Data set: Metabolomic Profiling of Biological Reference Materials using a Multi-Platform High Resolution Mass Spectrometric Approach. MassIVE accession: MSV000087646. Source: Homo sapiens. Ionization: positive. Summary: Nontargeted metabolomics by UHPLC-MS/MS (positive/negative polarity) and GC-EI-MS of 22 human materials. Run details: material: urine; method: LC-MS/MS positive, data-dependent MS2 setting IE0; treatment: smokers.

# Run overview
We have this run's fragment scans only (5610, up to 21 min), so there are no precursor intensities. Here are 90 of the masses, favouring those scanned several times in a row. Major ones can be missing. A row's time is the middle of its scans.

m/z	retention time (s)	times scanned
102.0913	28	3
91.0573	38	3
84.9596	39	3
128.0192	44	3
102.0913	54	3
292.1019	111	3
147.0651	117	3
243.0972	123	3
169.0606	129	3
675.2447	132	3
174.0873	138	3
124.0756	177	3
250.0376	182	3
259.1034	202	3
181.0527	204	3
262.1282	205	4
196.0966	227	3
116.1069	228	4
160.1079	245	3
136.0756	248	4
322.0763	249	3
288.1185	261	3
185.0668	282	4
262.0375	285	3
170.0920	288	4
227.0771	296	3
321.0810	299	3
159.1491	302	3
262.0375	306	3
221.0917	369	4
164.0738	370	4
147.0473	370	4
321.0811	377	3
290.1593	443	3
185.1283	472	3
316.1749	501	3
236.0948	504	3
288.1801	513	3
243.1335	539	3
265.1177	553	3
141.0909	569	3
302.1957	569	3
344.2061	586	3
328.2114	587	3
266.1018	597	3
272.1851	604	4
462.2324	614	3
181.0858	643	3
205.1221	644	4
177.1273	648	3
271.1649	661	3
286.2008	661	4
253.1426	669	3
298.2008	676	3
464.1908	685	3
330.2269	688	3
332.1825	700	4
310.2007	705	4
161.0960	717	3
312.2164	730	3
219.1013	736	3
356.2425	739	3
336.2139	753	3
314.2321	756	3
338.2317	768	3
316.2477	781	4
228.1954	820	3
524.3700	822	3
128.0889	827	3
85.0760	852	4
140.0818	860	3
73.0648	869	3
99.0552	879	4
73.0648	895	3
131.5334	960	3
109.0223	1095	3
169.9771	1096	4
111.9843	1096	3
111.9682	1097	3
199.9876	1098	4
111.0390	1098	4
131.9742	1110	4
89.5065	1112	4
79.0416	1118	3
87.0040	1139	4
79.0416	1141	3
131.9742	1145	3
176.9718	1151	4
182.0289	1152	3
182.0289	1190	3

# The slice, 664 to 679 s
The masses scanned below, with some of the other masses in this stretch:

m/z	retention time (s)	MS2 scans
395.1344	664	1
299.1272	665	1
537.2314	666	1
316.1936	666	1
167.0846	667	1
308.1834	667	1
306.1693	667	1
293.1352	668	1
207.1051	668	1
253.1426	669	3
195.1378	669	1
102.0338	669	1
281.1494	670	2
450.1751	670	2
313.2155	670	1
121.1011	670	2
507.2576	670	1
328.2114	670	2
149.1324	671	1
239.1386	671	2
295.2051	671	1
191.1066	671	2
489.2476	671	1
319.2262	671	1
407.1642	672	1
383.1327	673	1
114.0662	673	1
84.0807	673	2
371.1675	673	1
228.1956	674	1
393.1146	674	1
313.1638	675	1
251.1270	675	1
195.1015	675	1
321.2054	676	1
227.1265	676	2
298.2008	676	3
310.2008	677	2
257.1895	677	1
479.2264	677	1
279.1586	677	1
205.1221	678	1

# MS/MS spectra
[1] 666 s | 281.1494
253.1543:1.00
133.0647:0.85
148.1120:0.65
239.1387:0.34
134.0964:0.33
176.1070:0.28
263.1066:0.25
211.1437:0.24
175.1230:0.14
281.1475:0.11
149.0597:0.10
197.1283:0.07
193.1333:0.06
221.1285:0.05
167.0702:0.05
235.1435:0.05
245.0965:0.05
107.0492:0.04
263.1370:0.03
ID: Tentative composition C14H21N2O4+. Confidence 0.90.
Fragment ions:
- 133.0647 C9H9O+
- 134.0964 C9H12N+
- 148.1120 C10H14N+
- 149.0597 C9H9O2+
- 167.0702 C9H11O3+
- 175.1230 C11H15N2+
- 176.1070 C11H14NO+
- 193.1333 C11H17N2O+ loss of C3H4O3
- 197.1283 C10H17N2O2+ loss of C4H4O2
- 211.1437 C11H19N2O2+ loss of C3H2O2
- 221.1285 C12H17N2O2+ loss of C2H4O2
- 235.1435 C13H19N2O2+ loss of CH2O2
- 239.1387 C12H19N2O3+ loss of C2H2O
- 253.1543 C13H21N2O3+ loss of CO
- 281.1475 C14H21N2O4+ (precursor)

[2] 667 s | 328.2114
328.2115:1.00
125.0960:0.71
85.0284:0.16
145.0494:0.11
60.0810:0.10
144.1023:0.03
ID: Tentative composition C17H30NO5+. Confidence 0.66.
Fragment ions:
- 60.0810 C3H10N+
- 85.0284 C4H5O2+
- 125.0960 C8H13O+
- 145.0494 C6H9O4+
- 328.2115 C17H30NO5+ (precursor)

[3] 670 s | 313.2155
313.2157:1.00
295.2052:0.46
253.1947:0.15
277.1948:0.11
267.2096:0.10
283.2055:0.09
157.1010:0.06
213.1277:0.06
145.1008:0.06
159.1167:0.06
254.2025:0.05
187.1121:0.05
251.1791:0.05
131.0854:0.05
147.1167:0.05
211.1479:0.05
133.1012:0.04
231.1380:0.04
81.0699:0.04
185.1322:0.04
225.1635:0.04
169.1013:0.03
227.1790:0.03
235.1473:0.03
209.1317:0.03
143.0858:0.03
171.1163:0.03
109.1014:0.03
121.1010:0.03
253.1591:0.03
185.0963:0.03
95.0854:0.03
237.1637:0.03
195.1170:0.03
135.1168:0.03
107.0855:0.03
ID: Ion formula C21H29O2+; adduct and structure open. Confidence 1.00.
Fragment ions:
- 81.0699 C6H9+
- 95.0854 C7H11+
- 107.0855 C8H11+
- 109.1014 C8H13+
- 121.1010 C9H13+
- 131.0854 C10H11+
- 133.1012 C10H13+
- 135.1168 C10H15+
- 143.0858 C11H11+
- 145.1008 C11H13+
- 147.1167 C11H15+
- 157.1010 C12H13+
- 159.1167 C12H15+
- 169.1013 C13H13+
- 171.1163 C13H15+
- 185.0963 C13H13O+
- 185.1322 C14H17+
- 187.1121 C13H15O+
- 195.1170 C15H15+
- 209.1317 C16H17+
- 211.1479 C16H19+
- 213.1277 C15H17O+
- 225.1635 C17H21+ loss of C4H8O2
- 227.1790 C17H23+ loss of C4H6O2
- 231.1380 C15H19O2+ loss of C6H10
- 235.1473 C18H19+
- 237.1637 C18H21+ loss of C3H8O2
- 251.1791 C19H23+ loss of C2H6O2
- 253.1591 C18H21O+ loss of C3H8O
- 253.1947 C19H25+ loss of C2H4O2
- 254.2025 C19H26+•
- 267.2096 C20H27+ loss of CH2O2
- 277.1948 C21H25+ loss of 2 H2O
- 283.2055 C20H27O+ loss of CH2O
- 295.2052 C21H27O+ loss of H2O
- 313.2157 C21H29O2+ (precursor)

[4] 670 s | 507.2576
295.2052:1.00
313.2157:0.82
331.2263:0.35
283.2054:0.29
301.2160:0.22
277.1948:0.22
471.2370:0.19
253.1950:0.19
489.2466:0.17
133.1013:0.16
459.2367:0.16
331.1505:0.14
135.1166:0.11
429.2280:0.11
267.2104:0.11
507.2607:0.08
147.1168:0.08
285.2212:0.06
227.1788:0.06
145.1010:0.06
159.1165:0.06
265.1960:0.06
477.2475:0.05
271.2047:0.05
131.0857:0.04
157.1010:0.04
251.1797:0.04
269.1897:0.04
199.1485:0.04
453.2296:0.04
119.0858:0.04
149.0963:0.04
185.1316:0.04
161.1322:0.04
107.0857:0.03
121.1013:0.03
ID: Ion formula C27H39O9+; adduct and structure open. Confidence 0.92. Class: Steroids and steroid derivatives.
Fragment ions:
- 131.0857 C10H11+
- 133.1013 C10H13+
- 135.1166 C10H15+
- 145.1010 C11H13+
- 147.1168 C11H15+
- 157.1010 C12H13+
- 159.1165 C12H15+
- 199.1485 C15H19+
- 227.1788 C17H23+
- 251.1797 C19H23+
- 253.1950 C19H25+
- 267.2104 C20H27+
- 269.1897 C19H25O+
- 271.2047 C19H27O+
- 277.1948 C21H25+
- 283.2054 C20H27O+
- 285.2212 C20H29O+
- 295.2052 C21H27O+
- 301.2160 C20H29O2+
- 313.2157 C21H29O2+
- 331.2263 C21H31O3+
- 429.2280 C25H33O6+ loss of C2H6O3
- 459.2367 C26H35O7+ loss of CH4O2
- 471.2370 C27H35O7+ loss of 2 H2O
- 477.2475 C26H37O8+ loss of CH2O
- 489.2466 C27H37O8+ loss of H2O
- 507.2607 C27H39O9+ (precursor)

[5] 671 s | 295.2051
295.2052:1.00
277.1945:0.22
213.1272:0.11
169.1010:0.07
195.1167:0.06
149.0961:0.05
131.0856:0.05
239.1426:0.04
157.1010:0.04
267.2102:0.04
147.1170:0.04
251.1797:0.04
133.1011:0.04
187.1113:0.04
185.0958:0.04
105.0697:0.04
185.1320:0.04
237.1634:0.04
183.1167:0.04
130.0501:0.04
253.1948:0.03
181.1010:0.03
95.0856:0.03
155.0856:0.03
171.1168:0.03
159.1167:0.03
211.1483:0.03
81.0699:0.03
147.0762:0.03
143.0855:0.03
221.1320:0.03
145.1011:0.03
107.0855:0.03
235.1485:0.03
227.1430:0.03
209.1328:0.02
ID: Ion formula C21H27O+; adduct and structure open. Confidence 0.97. Class: Steroids and steroid derivatives.
Fragment ions:
- 81.0699 C6H9+
- 95.0856 C7H11+
- 105.0697 C8H9+
- 107.0855 C8H11+
- 131.0856 C10H11+
- 133.1011 C10H13+
- 143.0855 C11H11+
- 145.1011 C11H13+
- 147.1170 C11H15+
- 149.0961 C10H13O+
- 155.0856 C12H11+
- 157.1010 C12H13+
- 159.1167 C12H15+
- 169.1010 C13H13+
- 171.1168 C13H15+
- 181.1010 C14H13+
- 183.1167 C14H15+
- 185.0958 C13H13O+
- 185.1320 C14H17+
- 187.1113 C13H15O+
- 195.1167 C15H15+
- 209.1328 C16H17+ loss of C5H10O
- 211.1483 C16H19+ loss of C5H8O
- 213.1272 C15H17O+ loss of C6H10
- 221.1320 C17H17+ loss of C4H10O
- 227.1430 C16H19O+ loss of C5H8
- 235.1485 C18H19+ loss of C3H8O
- 237.1634 C18H21+ loss of C3H6O
- 239.1426 C17H19O+ loss of C4H8
- 251.1797 C19H23+ loss of C2H4O
- 253.1948 C19H25+ loss of C2H2O
- 267.2102 C20H27+ loss of CO
- 277.1945 C21H25+ loss of H2O
- 295.2052 C21H27O+ (precursor)

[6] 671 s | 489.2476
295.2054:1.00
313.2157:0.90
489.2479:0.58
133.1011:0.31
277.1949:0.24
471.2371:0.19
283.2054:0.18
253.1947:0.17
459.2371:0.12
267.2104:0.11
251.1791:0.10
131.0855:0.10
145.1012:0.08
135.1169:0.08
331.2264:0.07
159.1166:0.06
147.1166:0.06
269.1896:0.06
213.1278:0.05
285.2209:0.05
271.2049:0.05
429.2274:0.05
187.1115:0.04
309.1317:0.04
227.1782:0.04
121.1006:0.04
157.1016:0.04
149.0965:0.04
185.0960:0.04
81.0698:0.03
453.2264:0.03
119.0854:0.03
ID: Ion formula C27H37O8+; adduct and structure open. Confidence 0.99. Class: Steroids and steroid derivatives.
Fragment ions:
- 131.0855 C10H11+
- 133.1011 C10H13+
- 135.1169 C10H15+
- 145.1012 C11H13+
- 147.1166 C11H15+
- 159.1166 C12H15+
- 187.1115 C13H15O+
- 213.1278 C15H17O+
- 251.1791 C19H23+
- 253.1947 C19H25+
- 267.2104 C20H27+
- 269.1896 C19H25O+
- 271.2049 C19H27O+
- 277.1949 C21H25+
- 283.2054 C20H27O+
- 285.2209 C20H29O+
- 295.2054 C21H27O+
- 313.2157 C21H29O2+
- 331.2264 C21H31O3+
- 429.2274 C25H33O6+ loss of C2H4O2
- 459.2371 C26H35O7+ loss of CH2O
- 471.2371 C27H35O7+ loss of H2O
- 489.2479 C27H37O8+ (precursor)

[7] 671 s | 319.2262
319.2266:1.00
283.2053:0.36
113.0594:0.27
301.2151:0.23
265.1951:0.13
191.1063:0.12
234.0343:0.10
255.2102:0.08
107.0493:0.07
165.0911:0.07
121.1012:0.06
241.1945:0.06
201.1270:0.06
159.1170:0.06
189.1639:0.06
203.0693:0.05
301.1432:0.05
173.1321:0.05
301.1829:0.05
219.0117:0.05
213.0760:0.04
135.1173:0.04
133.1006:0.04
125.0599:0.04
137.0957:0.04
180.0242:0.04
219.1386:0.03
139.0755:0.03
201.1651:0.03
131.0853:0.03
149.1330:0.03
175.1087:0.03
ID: Ion formula C20H31O3+; adduct and structure open. Confidence 1.00.
Fragment ions:
- 107.0493 C7H7O+
- 113.0594 C6H9O2+
- 121.1012 C9H13+
- 125.0599 C7H9O2+
- 131.0853 C10H11+
- 133.1006 C10H13+
- 135.1173 C10H15+
- 137.0957 C9H13O+
- 139.0755 C8H11O2+
- 149.1330 C11H17+
- 159.1170 C12H15+
- 165.0911 C10H13O2+
- 173.1321 C13H17+
- 189.1639 C14H21+
- 191.1063 C12H15O2+
- 201.1270 C14H17O+
- 219.1386 C14H19O2+
- 241.1945 C18H25+ loss of C2H6O3
- 255.2102 C19H27+ loss of CH2O2 + H2O
- 265.1951 C20H25+ loss of 3 H2O
- 283.2053 C20H27O+ loss of 2 H2O
- 301.2151 C20H29O2+ loss of H2O
- 319.2266 C20H31O3+ (precursor)

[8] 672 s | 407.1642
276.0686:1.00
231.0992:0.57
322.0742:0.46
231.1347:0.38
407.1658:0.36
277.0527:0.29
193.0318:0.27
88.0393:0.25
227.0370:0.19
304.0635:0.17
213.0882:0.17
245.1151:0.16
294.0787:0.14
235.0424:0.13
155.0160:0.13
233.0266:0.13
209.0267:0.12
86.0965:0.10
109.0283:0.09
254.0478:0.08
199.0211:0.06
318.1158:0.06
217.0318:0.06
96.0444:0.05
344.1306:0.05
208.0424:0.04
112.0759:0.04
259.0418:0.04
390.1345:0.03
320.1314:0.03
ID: Likely formula C20H26N2O5S ([M+H]+, ion C20H27N2O5S+). Confidence 0.83.
Fragment ions:
- 86.0965 C5H12N+
- 88.0393 C3H6NO2+
- 96.0444 C5H6NO+
- 109.0283 C6H5O2+
- 112.0759 C6H10NO+
- 155.0160 C7H7O2S+
- 193.0318 C10H9O2S+
- 199.0211 C12H7OS+
- 208.0424 C10H10NO2S+
- 209.0267 C10H9O3S+
- 217.0318 C12H9O2S+
- 227.0370 C10H11O4S+
- 231.1347 C10H19N2O4+
- 233.0266 C12H9O3S+
- 235.0424 C12H11O3S+
- 254.0478 C11H12NO4S+
- 259.0418 C14H11O3S+
- 276.0686 C14H14NO3S+
- 277.0527 C14H13O4S+
- 294.0787 C14H16NO4S+
- 304.0635 C15H14NO4S+
- 318.1158 C17H20NO3S+ loss of C3H7NO2
- 322.0742 C15H16NO5S+ loss of C5H11N
- 344.1306 C19H22NO3S+ loss of CH5NO2
- 407.1658 C20H27N2O5S+ (precursor)

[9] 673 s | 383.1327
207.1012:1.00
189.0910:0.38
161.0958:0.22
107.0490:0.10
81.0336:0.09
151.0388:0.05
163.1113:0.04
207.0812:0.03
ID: Tentative composition C18H23O9+. Confidence 0.65.
Fragment ions:
- 81.0336 C5H5O+
- 107.0490 C7H7O+
- 151.0388 C8H7O3+
- 161.0958 C11H13O+
- 189.0910 C12H13O2+
- 207.1012 C12H15O3+

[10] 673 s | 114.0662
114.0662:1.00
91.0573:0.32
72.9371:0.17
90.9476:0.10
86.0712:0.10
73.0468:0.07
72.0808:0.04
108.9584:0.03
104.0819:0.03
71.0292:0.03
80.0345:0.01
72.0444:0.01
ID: Tentative composition C4H8N3O+. The call may need more than this one scan.

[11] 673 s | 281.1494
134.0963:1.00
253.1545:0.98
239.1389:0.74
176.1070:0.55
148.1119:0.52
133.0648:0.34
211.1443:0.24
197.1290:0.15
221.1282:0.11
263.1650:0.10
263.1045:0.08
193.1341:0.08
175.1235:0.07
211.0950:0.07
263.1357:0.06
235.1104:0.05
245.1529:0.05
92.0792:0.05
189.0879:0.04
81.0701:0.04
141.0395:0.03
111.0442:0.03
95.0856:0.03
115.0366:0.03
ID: Tentative composition C14H21N2O4+. Confidence 0.90.
Fragment ions:
- 133.0648 C9H9O+
- 134.0963 C9H12N+
- 148.1119 C10H14N+
- 175.1235 C11H15N2+
- 176.1070 C11H14NO+
- 193.1341 C11H17N2O+ loss of C3H4O3
- 197.1290 C10H17N2O2+ loss of C4H4O2
- 211.1443 C11H19N2O2+ loss of C3H2O2
- 221.1282 C12H17N2O2+ loss of C2H4O2
- 239.1389 C12H19N2O3+ loss of C2H2O
- 253.1545 C13H21N2O3+ loss of CO

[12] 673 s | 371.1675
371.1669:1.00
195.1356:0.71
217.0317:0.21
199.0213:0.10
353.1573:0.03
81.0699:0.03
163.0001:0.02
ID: Likely formula C16H28O8 ([M+Na]+, ion C16H28NaO8+). Confidence 0.96.
Fragment ions:
- 81.0699 C6H9+
- 195.1356 C10H20NaO2+
- 199.0213 C6H8NaO6+
- 217.0317 C6H10NaO7+
- 353.1573 C16H26NaO7+ loss of H2O
- 371.1669 C16H28NaO8+ (precursor)

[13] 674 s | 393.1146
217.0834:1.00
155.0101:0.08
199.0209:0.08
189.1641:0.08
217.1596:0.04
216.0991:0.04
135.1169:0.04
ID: Likely formula C17H22O9 ([M+Na]+, ion C17H22NaO9+). Confidence 0.94.
Fragment ions:
- 199.0209 C6H8NaO6+
- 217.0834 C11H14NaO3+

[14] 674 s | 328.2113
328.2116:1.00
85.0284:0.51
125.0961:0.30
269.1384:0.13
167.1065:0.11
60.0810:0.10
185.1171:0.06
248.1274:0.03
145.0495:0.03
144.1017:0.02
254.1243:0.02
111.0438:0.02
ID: CAR 10:2;O, C17H29NO5, [M+H]+; acylcarnitine by its class-specific fragments. The places of the oxygens and of any double bond are not determined.
Fragment ions:
- 60.0810 C3H10N+
- 85.0284 C4H5O2+
- 125.0961 C8H13O+
- 144.1017 C7H14NO2+
- 145.0495 C6H9O4+
- 167.1065 C10H15O2+
- 185.1171 C10H17O3+
- 248.1274 C14H18NO3+
- 269.1384 C14H21O5+ loss of C3H9N
- 328.2116 C17H30NO5+ (precursor)

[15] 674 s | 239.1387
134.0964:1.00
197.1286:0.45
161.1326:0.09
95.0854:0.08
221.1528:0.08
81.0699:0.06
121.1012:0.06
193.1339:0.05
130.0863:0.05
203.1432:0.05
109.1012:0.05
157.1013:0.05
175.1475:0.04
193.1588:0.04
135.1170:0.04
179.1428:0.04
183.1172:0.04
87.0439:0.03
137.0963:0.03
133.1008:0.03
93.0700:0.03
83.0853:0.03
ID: Ion formula C12H19N2O3+; adduct and structure open. Confidence 0.99. Class: Carboxylic acids and derivatives.
Fragment ions:
- 81.0699 C6H9+
- 95.0854 C7H11+
- 109.1012 C8H13+
- 121.1012 C9H13+
- 130.0863 C6H12NO2+
- 134.0964 C9H12N+
- 193.1339 C11H17N2O+ loss of CH2O2
- 197.1286 C10H17N2O2+ loss of C2H2O

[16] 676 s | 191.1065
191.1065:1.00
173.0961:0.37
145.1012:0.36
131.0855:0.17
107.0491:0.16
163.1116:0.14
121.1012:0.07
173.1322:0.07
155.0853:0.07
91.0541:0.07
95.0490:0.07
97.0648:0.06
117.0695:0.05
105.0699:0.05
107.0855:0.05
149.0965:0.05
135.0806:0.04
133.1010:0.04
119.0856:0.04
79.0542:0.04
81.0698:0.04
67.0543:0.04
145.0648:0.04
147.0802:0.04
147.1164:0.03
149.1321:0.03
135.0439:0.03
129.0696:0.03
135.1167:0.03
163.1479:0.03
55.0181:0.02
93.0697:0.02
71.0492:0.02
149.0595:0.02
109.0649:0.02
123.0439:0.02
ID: Ion formula C12H15O2+; adduct and structure open. Confidence 1.00.
Fragment ions:
- 55.0181 C3H3O+
- 67.0543 C5H7+
- 71.0492 C4H7O+
- 79.0542 C6H7+
- 81.0698 C6H9+
- 91.0541 C7H7+
- 93.0697 C7H9+ loss of C5H6O2
- 95.0490 C6H7O+ loss of C6H8O
- 97.0648 C6H9O+ loss of C6H6O
- 105.0699 C8H9+ loss of C4H6O2
- 107.0491 C7H7O+ loss of C5H8O
- 107.0855 C8H11+ loss of C4H4O2
- 109.0649 C7H9O+ loss of C5H6O
- 117.0695 C9H9+ loss of C3H6O2
- 119.0856 C9H11+ loss of C3H4O2
- 121.1012 C9H13+ loss of C3H2O2
- 123.0439 C7H7O2+ loss of C5H8
- 129.0696 C10H9+ loss of C2H6O2
- 131.0855 C10H11+ loss of C2H4O2
- 133.1010 C10H13+ loss of C2H2O2
- 135.0439 C8H7O2+ loss of C4H8
- 135.0806 C9H11O+ loss of C3H4O
- 135.1167 C10H15+ loss of C2O2
- 145.0648 C10H9O+ loss of C2H6O
- 145.1012 C11H13+ loss of CH2O2
- 147.0802 C10H11O+ loss of C2H4O
- 147.1164 C11H15+ loss of CO2
- 149.0595 C9H9O2+ loss of C3H6
- 149.0965 C10H13O+ loss of C2H2O
- 155.0853 C12H11+ loss of 2 H2O
- 163.1116 C11H15O+ loss of CO
- 173.0961 C12H13O+ loss of H2O
- 191.1065 C12H15O2+ (precursor)

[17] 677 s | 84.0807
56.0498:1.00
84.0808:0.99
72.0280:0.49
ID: Ion formula C5H10N+; adduct and structure open. May be an in-source fragment. Confidence 1.00.
Fragment ions:
- 56.0498 C3H6N+ loss of C2H4
- 84.0808 C5H10N+ (precursor)

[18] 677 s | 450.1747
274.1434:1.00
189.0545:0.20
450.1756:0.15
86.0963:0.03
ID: Likely formula C22H27NO9 ([M+H]+, ion C22H28NO9+). Confidence 0.98. Class: Organooxygen compounds.
Candidates for C22H27NO9 [M+H]+, with the chance of each:
- O=C(O)C1OC(Oc2cc(C=CC=CC(=O)N3CCCCC3)ccc2O)C(O)C(O)C1O 13%
- O=C(O)C1OC(Oc2ccc(C=CC=CC(=O)N3CCCCC3)cc2O)C(O)C(O)C1O (in silico) 12%
- other 75%
Fragment ions:
- 189.0545 C11H9O3+
- 274.1434 C16H20NO3+
- 450.1756 C22H28NO9+ (precursor)

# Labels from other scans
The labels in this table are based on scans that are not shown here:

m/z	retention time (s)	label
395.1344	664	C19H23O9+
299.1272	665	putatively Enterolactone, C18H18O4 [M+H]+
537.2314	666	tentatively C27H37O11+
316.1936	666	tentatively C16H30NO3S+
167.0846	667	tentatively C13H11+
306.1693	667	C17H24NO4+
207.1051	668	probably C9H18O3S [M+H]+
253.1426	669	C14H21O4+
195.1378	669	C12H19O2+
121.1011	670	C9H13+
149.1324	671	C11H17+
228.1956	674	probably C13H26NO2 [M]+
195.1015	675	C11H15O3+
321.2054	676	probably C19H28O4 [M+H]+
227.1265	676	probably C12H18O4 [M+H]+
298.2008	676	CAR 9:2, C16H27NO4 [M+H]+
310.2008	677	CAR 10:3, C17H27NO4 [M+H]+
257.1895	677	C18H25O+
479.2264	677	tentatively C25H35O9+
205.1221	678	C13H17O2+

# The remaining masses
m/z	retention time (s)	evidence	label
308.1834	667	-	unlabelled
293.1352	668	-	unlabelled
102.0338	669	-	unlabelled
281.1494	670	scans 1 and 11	tentatively C14H21N2O4+
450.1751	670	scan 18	probably C22H27NO9 [M+H]+
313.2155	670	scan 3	C21H29O2+
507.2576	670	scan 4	C27H39O9+
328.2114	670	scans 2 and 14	CAR 10:2;O, C17H29NO5 [M+H]+
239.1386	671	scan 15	C12H19N2O3+
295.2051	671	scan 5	C21H27O+
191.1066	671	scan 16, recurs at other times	C12H15O2+ (perhaps background, or a peak's tail)
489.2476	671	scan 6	C27H37O8+
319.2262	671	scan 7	C20H31O3+
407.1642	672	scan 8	probably C20H26N2O5S [M+H]+
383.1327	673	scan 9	tentatively C18H23O9+
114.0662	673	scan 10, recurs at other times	tentatively C4H8N3O+ (perhaps background, or a peak's tail)
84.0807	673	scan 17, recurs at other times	C5H10N+ (perhaps background, or a peak's tail)
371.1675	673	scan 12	probably C16H28O8 [M+Na]+
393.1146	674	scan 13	probably C17H22O9 [M+Na]+
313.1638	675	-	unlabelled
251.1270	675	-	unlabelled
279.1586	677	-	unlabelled